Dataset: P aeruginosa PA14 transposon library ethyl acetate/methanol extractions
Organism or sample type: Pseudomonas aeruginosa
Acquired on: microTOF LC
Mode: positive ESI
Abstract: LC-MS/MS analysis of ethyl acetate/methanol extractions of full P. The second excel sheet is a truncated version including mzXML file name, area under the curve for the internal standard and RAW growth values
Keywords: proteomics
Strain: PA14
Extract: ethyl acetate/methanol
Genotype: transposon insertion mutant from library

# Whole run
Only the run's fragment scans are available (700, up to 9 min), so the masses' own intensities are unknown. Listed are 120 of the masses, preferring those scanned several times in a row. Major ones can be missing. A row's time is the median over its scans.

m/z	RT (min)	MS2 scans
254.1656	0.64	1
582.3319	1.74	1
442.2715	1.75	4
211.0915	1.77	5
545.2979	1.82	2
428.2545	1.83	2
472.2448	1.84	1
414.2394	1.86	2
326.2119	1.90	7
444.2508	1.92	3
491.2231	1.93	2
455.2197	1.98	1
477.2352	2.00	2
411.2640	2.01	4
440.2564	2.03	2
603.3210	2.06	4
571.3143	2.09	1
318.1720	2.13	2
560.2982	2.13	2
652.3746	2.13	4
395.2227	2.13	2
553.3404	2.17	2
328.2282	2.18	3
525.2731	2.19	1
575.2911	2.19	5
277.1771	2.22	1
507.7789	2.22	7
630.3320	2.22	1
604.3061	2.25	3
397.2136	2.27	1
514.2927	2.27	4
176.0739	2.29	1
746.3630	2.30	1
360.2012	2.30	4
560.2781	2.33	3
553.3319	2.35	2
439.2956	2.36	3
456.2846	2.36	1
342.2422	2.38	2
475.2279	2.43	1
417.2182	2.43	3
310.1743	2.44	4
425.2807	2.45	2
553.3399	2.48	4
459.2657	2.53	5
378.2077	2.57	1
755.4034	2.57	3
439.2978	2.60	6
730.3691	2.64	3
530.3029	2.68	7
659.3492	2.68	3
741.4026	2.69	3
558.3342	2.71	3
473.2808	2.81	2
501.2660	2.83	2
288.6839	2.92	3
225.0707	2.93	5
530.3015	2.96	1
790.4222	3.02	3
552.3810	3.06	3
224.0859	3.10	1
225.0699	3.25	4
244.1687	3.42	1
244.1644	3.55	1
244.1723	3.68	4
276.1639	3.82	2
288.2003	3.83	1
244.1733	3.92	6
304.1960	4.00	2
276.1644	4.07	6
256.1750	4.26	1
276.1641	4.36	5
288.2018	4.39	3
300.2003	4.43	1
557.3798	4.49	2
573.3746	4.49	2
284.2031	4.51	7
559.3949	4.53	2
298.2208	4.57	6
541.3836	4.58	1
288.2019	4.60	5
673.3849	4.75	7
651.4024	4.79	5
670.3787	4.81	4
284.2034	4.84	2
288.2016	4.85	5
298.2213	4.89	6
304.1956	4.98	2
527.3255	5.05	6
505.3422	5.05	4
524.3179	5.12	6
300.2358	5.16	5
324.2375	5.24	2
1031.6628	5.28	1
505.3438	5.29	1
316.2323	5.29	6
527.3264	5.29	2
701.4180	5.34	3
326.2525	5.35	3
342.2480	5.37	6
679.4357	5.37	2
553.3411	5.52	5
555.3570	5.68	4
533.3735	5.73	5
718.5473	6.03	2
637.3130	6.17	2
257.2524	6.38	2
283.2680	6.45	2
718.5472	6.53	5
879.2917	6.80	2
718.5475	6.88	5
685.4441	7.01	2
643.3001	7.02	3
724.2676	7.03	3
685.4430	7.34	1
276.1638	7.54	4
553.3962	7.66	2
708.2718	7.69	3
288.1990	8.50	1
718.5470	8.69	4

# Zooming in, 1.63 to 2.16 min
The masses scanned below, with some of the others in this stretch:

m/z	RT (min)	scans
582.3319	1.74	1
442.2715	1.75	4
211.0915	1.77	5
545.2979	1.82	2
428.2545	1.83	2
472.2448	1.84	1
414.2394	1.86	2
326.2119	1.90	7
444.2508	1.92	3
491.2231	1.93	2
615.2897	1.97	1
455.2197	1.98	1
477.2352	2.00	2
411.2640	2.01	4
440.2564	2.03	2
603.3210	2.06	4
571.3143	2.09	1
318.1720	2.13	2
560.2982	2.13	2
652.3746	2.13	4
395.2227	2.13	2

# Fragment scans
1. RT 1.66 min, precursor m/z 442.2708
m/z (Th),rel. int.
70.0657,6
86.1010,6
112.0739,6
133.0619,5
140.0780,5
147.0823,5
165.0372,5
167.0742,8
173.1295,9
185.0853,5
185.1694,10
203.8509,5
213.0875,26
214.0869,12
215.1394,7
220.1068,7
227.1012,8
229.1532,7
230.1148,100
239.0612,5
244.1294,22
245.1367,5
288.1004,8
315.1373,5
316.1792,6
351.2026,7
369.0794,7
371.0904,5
Ion C20H36N5O6+, likely [M+H]+ of C20H35N5O6; structure open. Estimated probability 0.81.
Candidates for C20H35N5O6 [M+H]+, with the chance of each: CCC(C)C(N)C(=O)NC(C(=O)N1CCCC1C(=O)NC(CC(N)=O)C(=O)O)C(C)C (in silico), p=6%; CC(C)CC(N)C(=O)NC(C(=O)N1CCCC1C(=O)NC(CC(N)=O)C(=O)O)C(C)C (in silico), p=4%; none of these, p=90%
Peak formulas, by exact mass: 351.2026: C17H27N4O4+ (loss of C3H9NO2); 245.1367: C12H21O5+; 244.1294: C10H18N3O4+; 229.1532: C11H21N2O3+; 220.1068: C11H14N3O2+; 215.1394: C10H19N2O3+; 214.0869: C13H12NO2+; 213.0875: C9H13N2O4+; 173.1295: C8H17N2O2+; 147.0823: C10H11O+; 133.0619: C4H9N2O3+; 70.0657: C4H8N+

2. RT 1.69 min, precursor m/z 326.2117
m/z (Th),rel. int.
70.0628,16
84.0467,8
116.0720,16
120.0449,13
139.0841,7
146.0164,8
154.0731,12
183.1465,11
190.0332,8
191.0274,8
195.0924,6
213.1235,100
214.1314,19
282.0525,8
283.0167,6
Tentative composition C16H28N3O4+. This scan alone may not settle the call. Estimated probability 0.72.
Candidates for C16H27N3O4 [M+H]+, with the chance of each: Ile-Pro-Pro, CCC(C)C(N)C(=O)N1CCCC1C(=O)N1CCCC1C(=O)O, p=19%; Leu-Pro-Pro, CC(C)CC(N)C(=O)N1CCCC1C(=O)N1CCCC1C(=O)O, p=18%; Pro-Ile-Pro, CCC(C)C(NC(=O)C1CCCN1)C(=O)N1CCCC1C(=O)O, p=3%; none of these, p=60%
Peak formulas, by exact mass: 213.1235: C10H17N2O3+; 195.0924: C13H11N2+; 120.0449: C7H6NO+; 116.0720: C5H10NO2+

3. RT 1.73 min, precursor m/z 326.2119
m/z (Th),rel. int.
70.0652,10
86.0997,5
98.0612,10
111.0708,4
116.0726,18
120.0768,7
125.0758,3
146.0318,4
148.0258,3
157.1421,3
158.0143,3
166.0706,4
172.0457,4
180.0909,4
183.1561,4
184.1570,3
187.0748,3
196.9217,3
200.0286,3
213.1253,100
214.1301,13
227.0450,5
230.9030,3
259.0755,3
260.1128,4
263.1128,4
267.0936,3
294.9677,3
Tentative composition C16H28N3O4+. This scan alone may not settle the call. Estimated probability 0.78.
Candidates for C16H27N3O4 [M+H]+, with the chance of each: Ile-Pro-Pro, CCC(C)C(N)C(=O)N1CCCC1C(=O)N1CCCC1C(=O)O, p=22%; Leu-Pro-Pro, CC(C)CC(N)C(=O)N1CCCC1C(=O)N1CCCC1C(=O)O, p=21%; Pro-Ile-Pro, CCC(C)C(NC(=O)C1CCCN1)C(=O)N1CCCC1C(=O)O, p=3%; none of these, p=54%
Peak formulas, by exact mass: 120.0768: C3H10N3O2+; 98.0612: C5H8NO+; 70.0652: C4H8N+

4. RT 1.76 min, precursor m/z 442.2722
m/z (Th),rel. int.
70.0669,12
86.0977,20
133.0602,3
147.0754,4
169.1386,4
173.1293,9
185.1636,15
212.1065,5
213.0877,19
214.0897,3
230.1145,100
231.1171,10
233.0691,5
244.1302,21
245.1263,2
Ion C20H36N5O6+, likely [M+H]+ of C20H35N5O6; structure open. Estimated probability 0.84.
Candidates for C20H35N5O6 [M+H]+, with the chance of each: CCC(C)C(N)C(=O)NC(C(=O)N1CCCC1C(=O)NC(CC(N)=O)C(=O)O)C(C)C (in silico), p=6%; CC(C)CC(N)C(=O)NC(C(=O)N1CCCC1C(=O)NC(CC(N)=O)C(=O)O)C(C)C (in silico), p=4%; none of these, p=90%
Peak formulas, by exact mass: 244.1302: C10H18N3O4+; 230.1145: C9H16N3O4+; 213.0877: C9H13N2O4+; 212.1065: C14H14NO+; 185.1636: C10H21N2O+; 173.1293: C8H17N2O2+; 147.0754: C5H11N2O3+; 86.0977: C5H12N+; 70.0669: C4H8N+

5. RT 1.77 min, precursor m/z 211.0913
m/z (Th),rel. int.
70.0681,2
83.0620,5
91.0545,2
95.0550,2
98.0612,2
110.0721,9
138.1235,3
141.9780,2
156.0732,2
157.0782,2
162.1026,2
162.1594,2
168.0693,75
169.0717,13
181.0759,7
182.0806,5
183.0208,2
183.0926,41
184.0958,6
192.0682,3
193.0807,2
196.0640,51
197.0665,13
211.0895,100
Tentative composition C10H15N2OS+. This ion alone may not settle the call. Some main peaks are unassigned, so the spectrum may be mixed.

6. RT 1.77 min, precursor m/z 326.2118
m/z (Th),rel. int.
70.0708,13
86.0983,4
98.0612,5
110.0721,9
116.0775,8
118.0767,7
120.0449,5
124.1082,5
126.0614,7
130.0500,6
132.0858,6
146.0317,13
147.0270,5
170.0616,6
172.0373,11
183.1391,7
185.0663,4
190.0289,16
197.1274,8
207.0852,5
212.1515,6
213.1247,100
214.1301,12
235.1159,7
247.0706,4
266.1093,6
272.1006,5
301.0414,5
Ion C16H28N3O4+, likely [M+H]+ of C16H27N3O4; structure open. This scan alone may not settle the call. Estimated probability 0.73.
Candidates for C16H27N3O4 [M+H]+, with the chance of each: Ile-Pro-Pro, CCC(C)C(N)C(=O)N1CCCC1C(=O)N1CCCC1C(=O)O, p=24%; Leu-Pro-Pro, CC(C)CC(N)C(=O)N1CCCC1C(=O)N1CCCC1C(=O)O, p=22%; none of these, p=54%
Peak formulas, by exact mass: 213.1247: C10H17N2O3+; 197.1274: C10H17N2O2+; 183.1391: C11H19O2+; 172.0373: C10H6NO2+; 170.0616: C11H8NO+; 130.0500: C5H8NO3+; 120.0449: C7H6NO+; 110.0721: C5H8N3+; 98.0612: C5H8NO+; 86.0983: C5H12N+

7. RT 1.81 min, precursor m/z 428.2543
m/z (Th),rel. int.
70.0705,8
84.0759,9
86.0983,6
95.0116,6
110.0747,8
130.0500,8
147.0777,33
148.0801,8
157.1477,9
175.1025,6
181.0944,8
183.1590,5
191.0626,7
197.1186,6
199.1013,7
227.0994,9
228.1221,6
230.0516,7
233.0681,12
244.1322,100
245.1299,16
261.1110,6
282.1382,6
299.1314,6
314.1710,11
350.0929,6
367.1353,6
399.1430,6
Ion C19H34N5O6+, likely [M+H]+ of C19H33N5O6; structure open. Estimated probability 0.86. Likely class: Polypeptides. This scan alone may not settle the call.
Candidates for C19H33N5O6 [M+H]+, with the chance of each: CCC(C)C(NC(=O)C(C)N)C(=O)N1CCCC1C(=O)NC(CCC(N)=O)C(=O)O (in silico), p=11%; CC(C)CC(NC(=O)C(C)N)C(=O)N1CCCC1C(=O)NC(CCC(N)=O)C(=O)O (in silico), p=7%; none of these, p=82%
Peak formulas, by exact mass: 314.1710: C14H24N3O5+; 299.1314: C12H19N4O5+; 282.1382: C8H20N5O6+; 261.1110: C10H17N2O6+; 230.0516: C6H8N5O5+; 227.0994: C5H15N4O6+; 199.1013: C4H15N4O5+; 197.1186: C11H17O3+; 191.0626: C13H7N2+; 183.1590: C9H19N4+; 147.0777: C5H11N2O3+; 130.0500: C5H8NO3+; 95.0116: C5H3O2+

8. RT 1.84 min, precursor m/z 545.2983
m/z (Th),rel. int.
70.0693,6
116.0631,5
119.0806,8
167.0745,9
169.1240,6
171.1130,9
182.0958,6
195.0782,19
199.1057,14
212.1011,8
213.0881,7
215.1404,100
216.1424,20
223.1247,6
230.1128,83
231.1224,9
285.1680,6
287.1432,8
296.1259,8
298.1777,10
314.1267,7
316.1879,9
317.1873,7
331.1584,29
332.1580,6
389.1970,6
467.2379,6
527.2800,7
Ion C23H41N6O9+, likely [M+H]+ of C23H40N6O9; structure open. This scan alone may not settle the call. Estimated probability 0.87.
Peak formulas, by exact mass: 527.2800: C23H39N6O8+ (loss of H2O); 332.1580: C12H22N5O6+; 317.1873: C18H25N2O3+; 314.1267: C14H20NO7+; 230.1128: C9H16N3O4+; 223.1247: C15H15N2+; 182.0958: C13H12N+; 171.1130: C8H15N2O2+; 169.1240: C10H17O2+; 119.0806: C4H11N2O2+

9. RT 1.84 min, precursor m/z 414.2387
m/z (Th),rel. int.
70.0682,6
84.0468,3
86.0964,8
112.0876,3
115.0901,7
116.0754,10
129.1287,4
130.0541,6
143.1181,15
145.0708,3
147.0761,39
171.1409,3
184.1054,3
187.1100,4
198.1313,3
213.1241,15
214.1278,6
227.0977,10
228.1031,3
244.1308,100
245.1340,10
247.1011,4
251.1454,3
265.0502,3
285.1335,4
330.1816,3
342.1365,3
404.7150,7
Tentative composition C18H32N5O6+. This scan alone may not settle the call. Estimated probability 0.68.
Peak formulas, by exact mass: 227.0977: C5H15N4O6+; 213.1241: C10H17N2O3+; 147.0761: C5H11N2O3+; 143.1181: C7H15N2O+; 86.0964: C5H12N+

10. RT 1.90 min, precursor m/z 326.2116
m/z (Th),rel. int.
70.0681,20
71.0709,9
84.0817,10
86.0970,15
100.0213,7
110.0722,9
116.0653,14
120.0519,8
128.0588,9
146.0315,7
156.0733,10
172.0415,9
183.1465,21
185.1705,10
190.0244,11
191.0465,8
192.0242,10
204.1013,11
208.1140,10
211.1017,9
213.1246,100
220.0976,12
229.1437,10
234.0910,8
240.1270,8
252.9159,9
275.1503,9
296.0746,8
Ion C16H28N3O4+, likely [M+H]+ of C16H27N3O4; structure open. This scan alone may not settle the call. Estimated probability 0.75.
Candidates for C16H27N3O4 [M+H]+, with the chance of each: Ile-Pro-Pro, CCC(C)C(N)C(=O)N1CCCC1C(=O)N1CCCC1C(=O)O, p=24%; Leu-Pro-Pro, CC(C)CC(N)C(=O)N1CCCC1C(=O)N1CCCC1C(=O)O, p=23%; none of these, p=53%
Peak formulas, by exact mass: 229.1437: C12H21O4+ (loss of C4H7N3); 213.1246: C10H17N2O3+; 208.1140: C15H14N+; 110.0722: C5H8N3+; 86.0970: C5H12N+; 84.0817: C5H10N+

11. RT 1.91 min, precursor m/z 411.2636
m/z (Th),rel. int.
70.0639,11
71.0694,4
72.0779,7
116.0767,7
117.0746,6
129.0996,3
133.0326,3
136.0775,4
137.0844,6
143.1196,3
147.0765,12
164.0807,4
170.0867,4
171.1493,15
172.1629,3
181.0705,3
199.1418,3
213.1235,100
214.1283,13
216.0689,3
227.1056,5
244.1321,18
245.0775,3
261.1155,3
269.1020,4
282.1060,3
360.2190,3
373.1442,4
[M+H]+ of C20H34N4O5; a weak lead is CC(C)C(N)C(=O)NC(C(=O)N1CCCC1C(=O)N1CCCC1C(=O)O)C(C)C or something close to it. Estimated probability 0.60. Likely class: Polypeptides. This scan alone may not settle the call.
Peak formulas, by exact mass: 213.1235: C10H17N2O3+; 171.1493: C9H19N2O+; 147.0765: C5H11N2O3+; 136.0775: C8H10NO+; 70.0639: C4H8N+

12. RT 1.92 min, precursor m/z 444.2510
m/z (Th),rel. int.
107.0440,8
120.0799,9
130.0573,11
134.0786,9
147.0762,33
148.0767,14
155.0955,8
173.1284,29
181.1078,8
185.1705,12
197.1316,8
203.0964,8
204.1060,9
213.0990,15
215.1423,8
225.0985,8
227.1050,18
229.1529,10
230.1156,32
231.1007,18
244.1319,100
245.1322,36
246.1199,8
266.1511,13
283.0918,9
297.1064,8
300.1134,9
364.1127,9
Ion C19H34N5O7+, likely [M+H]+ of C19H33N5O7; structure open. This scan alone may not settle the call. Estimated probability 0.82.
Candidates for C19H33N5O7 [M+H]+, with the chance of each: CC(C)C(NC(=O)C(N)C(C)O)C(=O)N1CCCC1C(=O)NC(CCC(N)=O)C(=O)O (in silico), p=6%; CCC(C)C(NC(=O)C(N)CO)C(=O)N1CCCC1C(=O)NC(CCC(N)=O)C(=O)O (in silico), p=4%; none of these, p=90%
Peak formulas, by exact mass: 297.1064: C13H17N2O6+; 283.0918: C12H15N2O6+; 246.1199: C8H16N5O4+; 231.1007: C14H15O3+; 229.1529: C11H21N2O3+; 215.1423: C15H19O+; 197.1316: C15H17+; 173.1284: C8H17N2O2+; 147.0762: C5H11N2O3+; 120.0799: C8H10N+; 107.0440: C2H7N2O3+

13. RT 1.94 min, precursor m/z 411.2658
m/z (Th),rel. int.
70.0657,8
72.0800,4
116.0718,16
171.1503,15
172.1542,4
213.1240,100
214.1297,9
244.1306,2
Likely CC(C)C(N)C(=O)NC(C(=O)N1CCCC1C(=O)N1CCCC1C(=O)O)C(C)C or a close isomer (C20H34N4O5, [M+H]+). Estimated probability 0.76. Likely class: Polypeptides.
Peak formulas, by exact mass: 213.1240: C10H17N2O3+; 171.1503: C9H19N2O+; 116.0718: C5H10NO2+; 70.0657: C4H8N+

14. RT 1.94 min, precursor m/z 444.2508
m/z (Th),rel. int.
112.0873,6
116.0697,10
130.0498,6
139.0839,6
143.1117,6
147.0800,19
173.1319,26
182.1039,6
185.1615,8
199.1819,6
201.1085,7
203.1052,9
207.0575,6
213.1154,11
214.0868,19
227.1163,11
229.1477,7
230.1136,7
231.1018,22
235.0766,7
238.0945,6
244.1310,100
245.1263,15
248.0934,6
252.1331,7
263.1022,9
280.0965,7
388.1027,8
Ion C19H34N5O7+, likely [M+H]+ of C19H33N5O7; structure open. This scan alone may not settle the call. Estimated probability 0.84.
Candidates for C19H33N5O7 [M+H]+, with the chance of each: CC(C)C(NC(=O)C(N)C(C)O)C(=O)N1CCCC1C(=O)NC(CCC(N)=O)C(=O)O (in silico), p=6%; CCC(C)C(NC(=O)C(N)CO)C(=O)N1CCCC1C(=O)NC(CCC(N)=O)C(=O)O (in silico), p=4%; none of these, p=90%
Peak formulas, by exact mass: 245.1263: C9H17N4O4+; 235.0766: C16H11O2+; 231.1018: C14H15O3+; 230.1136: C9H16N3O4+; 214.0868: C13H12NO2+; 207.0575: C13H7N2O+; 199.1819: C11H23N2O+; 173.1319: C13H17+; 147.0800: C10H11O+; 130.0498: C5H8NO3+; 116.0697: C5H10NO2+; 112.0873: C5H10N3+

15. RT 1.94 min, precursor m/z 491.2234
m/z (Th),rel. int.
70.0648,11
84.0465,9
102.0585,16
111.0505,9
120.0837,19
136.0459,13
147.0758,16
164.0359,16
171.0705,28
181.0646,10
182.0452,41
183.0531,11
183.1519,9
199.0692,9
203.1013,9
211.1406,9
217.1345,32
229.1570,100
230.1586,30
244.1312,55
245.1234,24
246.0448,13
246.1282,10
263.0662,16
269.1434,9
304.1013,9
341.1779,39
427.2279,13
Ion C20H35N4O8S+, likely [M+H]+ of C20H34N4O8S; structure open. Estimated probability 0.92. Likely class: Polypeptides. This scan alone may not settle the call.
Peak formulas, by exact mass: 304.1013: C12H18NO8+; 246.0448: C9H12NO5S+; 211.1406: C6H19N4O4+; 203.1013: C8H15N2O4+; 182.0452: C8H8NO4+; 147.0758: C5H11N2O3+; 120.0837: C5H14NS+; 70.0648: C4H8N+

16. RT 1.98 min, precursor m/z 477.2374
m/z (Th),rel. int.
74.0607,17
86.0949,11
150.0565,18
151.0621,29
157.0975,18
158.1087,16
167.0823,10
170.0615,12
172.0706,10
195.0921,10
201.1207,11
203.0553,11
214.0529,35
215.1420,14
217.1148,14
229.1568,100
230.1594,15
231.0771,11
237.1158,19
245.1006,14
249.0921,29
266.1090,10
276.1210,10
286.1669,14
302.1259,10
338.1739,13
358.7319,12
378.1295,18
Ion C20H37N4O7S+, likely [M+H]+ of C20H36N4O7S; structure open. This scan alone may not settle the call. Estimated probability 0.80.
Candidates for C20H36N4O7S [M+H]+, with the chance of each: CCC(C)C(NC(=O)C1CCCN1C(=O)C(CCS(C)=O)NC(=O)C(N)C(C)O)C(=O)O (in silico), p=7%; CC(C)CC(NC(=O)C1CCCN1C(=O)C(CCS(C)=O)NC(=O)C(N)C(C)O)C(=O)O (in silico), p=3%; none of these, p=90%
Peak formulas, by exact mass: 378.1295: C14H24N3O7S+ (loss of C6H13N); 286.1669: C14H24NO5+; 276.1210: C10H18N3O6+; 215.1420: C15H19O+; 214.0529: C9H12NO3S+; 172.0706: C6H10N3O3+; 167.0823: C8H11N2O2+; 157.0975: C7H13N2O2+; 151.0621: C6H7N4O+; 86.0949: C5H12N+; 74.0607: C3H8NO+

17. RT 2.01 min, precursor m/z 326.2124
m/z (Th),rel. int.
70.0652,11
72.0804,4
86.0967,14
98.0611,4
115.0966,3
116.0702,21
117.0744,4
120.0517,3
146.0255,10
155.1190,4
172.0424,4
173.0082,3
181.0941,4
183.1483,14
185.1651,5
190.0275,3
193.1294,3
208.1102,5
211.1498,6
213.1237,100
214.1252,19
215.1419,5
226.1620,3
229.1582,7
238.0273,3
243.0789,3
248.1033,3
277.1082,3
Tentative composition C21H28NO2+. This scan alone may not settle the call. Some main peaks are unassigned, so the spectrum may be mixed.

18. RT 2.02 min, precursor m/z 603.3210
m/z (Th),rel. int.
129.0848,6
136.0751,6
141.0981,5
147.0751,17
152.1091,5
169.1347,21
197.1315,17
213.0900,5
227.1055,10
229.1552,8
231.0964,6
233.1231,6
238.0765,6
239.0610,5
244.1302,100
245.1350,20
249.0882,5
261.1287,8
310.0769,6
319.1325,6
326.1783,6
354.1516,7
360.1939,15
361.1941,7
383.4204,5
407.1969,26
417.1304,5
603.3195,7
Likely CC(C)C(N)C(=O)N1CCCC1C(=O)NC(Cc1ccc(O)cc1)C(=O)N1CCCC1C(=O)NC(CCC(N)=O)C(=O)O or a close isomer (C29H42N6O8, [M+H]+). Estimated probability 0.73. Likely class: Polypeptides.
Peak formulas, by exact mass: 603.3195: C29H43N6O8+ precursor; 417.1304: C20H21N2O8+; 354.1516: C17H24NO7+; 310.0769: C11H12N5O6+; 238.0765: C5H12N5O6+; 233.1231: C8H17N4O4+; 229.1552: C11H21N2O3+; 197.1315: C15H17+; 169.1347: C9H17N2O+; 136.0751: C8H10NO+

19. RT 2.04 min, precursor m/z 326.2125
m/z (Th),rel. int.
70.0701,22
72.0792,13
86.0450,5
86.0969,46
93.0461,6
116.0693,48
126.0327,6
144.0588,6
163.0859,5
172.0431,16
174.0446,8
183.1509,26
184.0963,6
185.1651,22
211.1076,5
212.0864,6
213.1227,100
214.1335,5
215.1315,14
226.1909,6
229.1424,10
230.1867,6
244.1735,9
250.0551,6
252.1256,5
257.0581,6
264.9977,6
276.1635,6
Tentative composition C21H28NO2+. This scan alone may not settle the call. Some main peaks are unassigned, so the spectrum may be mixed.

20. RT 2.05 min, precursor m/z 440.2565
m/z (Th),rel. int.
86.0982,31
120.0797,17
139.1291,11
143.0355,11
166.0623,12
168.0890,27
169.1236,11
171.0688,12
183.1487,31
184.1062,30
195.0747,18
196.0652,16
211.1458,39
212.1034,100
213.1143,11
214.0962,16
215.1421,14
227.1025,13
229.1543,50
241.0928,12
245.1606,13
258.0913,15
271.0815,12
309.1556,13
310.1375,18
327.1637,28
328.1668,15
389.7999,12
Ion C20H34N5O6+, likely [M+H]+ of C20H33N5O6; structure open. This scan alone may not settle the call. Estimated probability 0.81.
Peak formulas, by exact mass: 328.1668: C18H22N3O3+; 327.1637: C14H23N4O5+; 310.1375: C14H20N3O5+; 309.1556: C14H21N4O4+; 245.1606: C10H21N4O3+; 241.0928: C9H13N4O4+; 229.1543: C11H21N2O3+; 227.1025: C10H15N2O4+; 215.1421: C15H19O+; 214.0962: C12H12N3O+; 212.1034: C9H14N3O3+; 184.1062: C8H14N3O2+; 183.1487: C10H19N2O+; 169.1236: C10H17O2+; 168.0890: C6H10N5O+; 120.0797: C8H10N+; 86.0982: C5H12N+

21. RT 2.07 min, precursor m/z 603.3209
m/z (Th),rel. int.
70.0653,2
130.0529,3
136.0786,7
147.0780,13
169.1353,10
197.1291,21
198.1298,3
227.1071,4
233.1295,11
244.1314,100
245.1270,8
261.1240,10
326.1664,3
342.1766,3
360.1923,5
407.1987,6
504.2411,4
Likely CC(C)C(N)C(=O)N1CCCC1C(=O)NC(Cc1ccc(O)cc1)C(=O)N1CCCC1C(=O)NC(CCC(N)=O)C(=O)O or a close isomer (C29H42N6O8, [M+H]+). Estimated probability 0.77. Likely class: Polypeptides.
Peak formulas, by exact mass: 407.1987: C24H27N2O4+; 261.1240: C14H17N2O3+; 233.1295: C13H17N2O2+; 197.1291: C10H17N2O2+; 169.1353: C9H17N2O+; 147.0780: C5H11N2O3+

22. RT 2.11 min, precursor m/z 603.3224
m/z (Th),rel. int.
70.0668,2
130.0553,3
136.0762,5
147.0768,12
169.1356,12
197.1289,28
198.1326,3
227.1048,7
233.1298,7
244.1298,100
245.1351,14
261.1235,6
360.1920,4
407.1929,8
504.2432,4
Likely CC(C)C(N)C(=O)N1CCCC1C(=O)NC(Cc1ccc(O)cc1)C(=O)N1CCCC1C(=O)NC(CCC(N)=O)C(=O)O or a close isomer (C29H42N6O8, [M+H]+). Estimated probability 0.78. Likely class: Polypeptides.
Peak formulas, by exact mass: 504.2432: C24H34N5O7+ (loss of C5H9NO); 261.1235: C14H17N2O3+; 244.1298: C10H18N3O4+; 197.1289: C10H17N2O2+; 147.0768: C5H11N2O3+; 136.0762: C8H10NO+

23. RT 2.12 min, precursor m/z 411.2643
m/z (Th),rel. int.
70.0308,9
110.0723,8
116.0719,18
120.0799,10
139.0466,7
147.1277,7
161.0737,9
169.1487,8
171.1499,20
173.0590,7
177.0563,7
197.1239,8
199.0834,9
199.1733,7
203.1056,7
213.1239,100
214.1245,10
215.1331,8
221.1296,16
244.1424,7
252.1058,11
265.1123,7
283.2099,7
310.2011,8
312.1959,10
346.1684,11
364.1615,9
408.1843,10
[M+H]+ of C20H34N4O5; a weak lead is CC(C)C(N)C(=O)NC(C(=O)N1CCCC1C(=O)N1CCCC1C(=O)O)C(C)C or something close to it. This scan alone may not settle the call. Estimated probability 0.64.
Peak formulas, by exact mass: 310.2011: C17H28NO4+; 283.2099: C14H27N4O2+; 221.1296: C12H17N2O2+; 213.1239: C10H17N2O3+; 203.1056: C13H15O2+; 199.0834: C7H11N4O3+; 197.1239: C5H17N4O4+; 177.0563: C10H9O3+; 173.0590: C11H9O2+; 171.1499: C9H19N2O+; 120.0799: C8H10N+; 116.0719: C5H10NO2+; 110.0723: C5H8N3+

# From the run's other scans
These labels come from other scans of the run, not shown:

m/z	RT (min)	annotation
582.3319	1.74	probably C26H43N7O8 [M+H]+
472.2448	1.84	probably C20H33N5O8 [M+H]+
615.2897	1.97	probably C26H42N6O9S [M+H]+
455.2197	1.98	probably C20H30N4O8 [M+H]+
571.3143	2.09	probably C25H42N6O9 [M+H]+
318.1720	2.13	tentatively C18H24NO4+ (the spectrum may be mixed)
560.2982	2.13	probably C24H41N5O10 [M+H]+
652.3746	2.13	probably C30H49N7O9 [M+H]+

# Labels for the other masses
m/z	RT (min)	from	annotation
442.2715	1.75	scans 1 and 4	probably C20H35N5O6 [M+H]+
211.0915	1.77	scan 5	tentatively C10H15N2OS+ (the spectrum may be mixed)
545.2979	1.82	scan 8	probably C23H40N6O9 [M+H]+
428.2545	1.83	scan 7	probably C19H33N5O6 [M+H]+
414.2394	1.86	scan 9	tentatively C18H32N5O6+
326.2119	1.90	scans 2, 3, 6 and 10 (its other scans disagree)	probably C16H27N3O4 [M+H]+
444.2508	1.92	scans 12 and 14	probably C19H33N5O7 [M+H]+
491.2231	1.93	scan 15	probably C20H34N4O8S [M+H]+
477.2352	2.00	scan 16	probably C20H36N4O7S [M+H]+
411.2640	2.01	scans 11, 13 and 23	likely CC(C)C(N)C(=O)NC(C(=O)N1CCCC1C(=O)N1CCCC1C(=O)O)C(C)C or an isomer, C20H34N4O5 [M+H]+
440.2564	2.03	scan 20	probably C20H33N5O6 [M+H]+
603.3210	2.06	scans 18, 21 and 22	likely CC(C)C(N)C(=O)N1CCCC1C(=O)NC(Cc1ccc(O)cc1)C(=O)N1CCCC1C(=O)NC(CCC(N)=O)C(=O)O or an isomer, C29H42N6O8 [M+H]+
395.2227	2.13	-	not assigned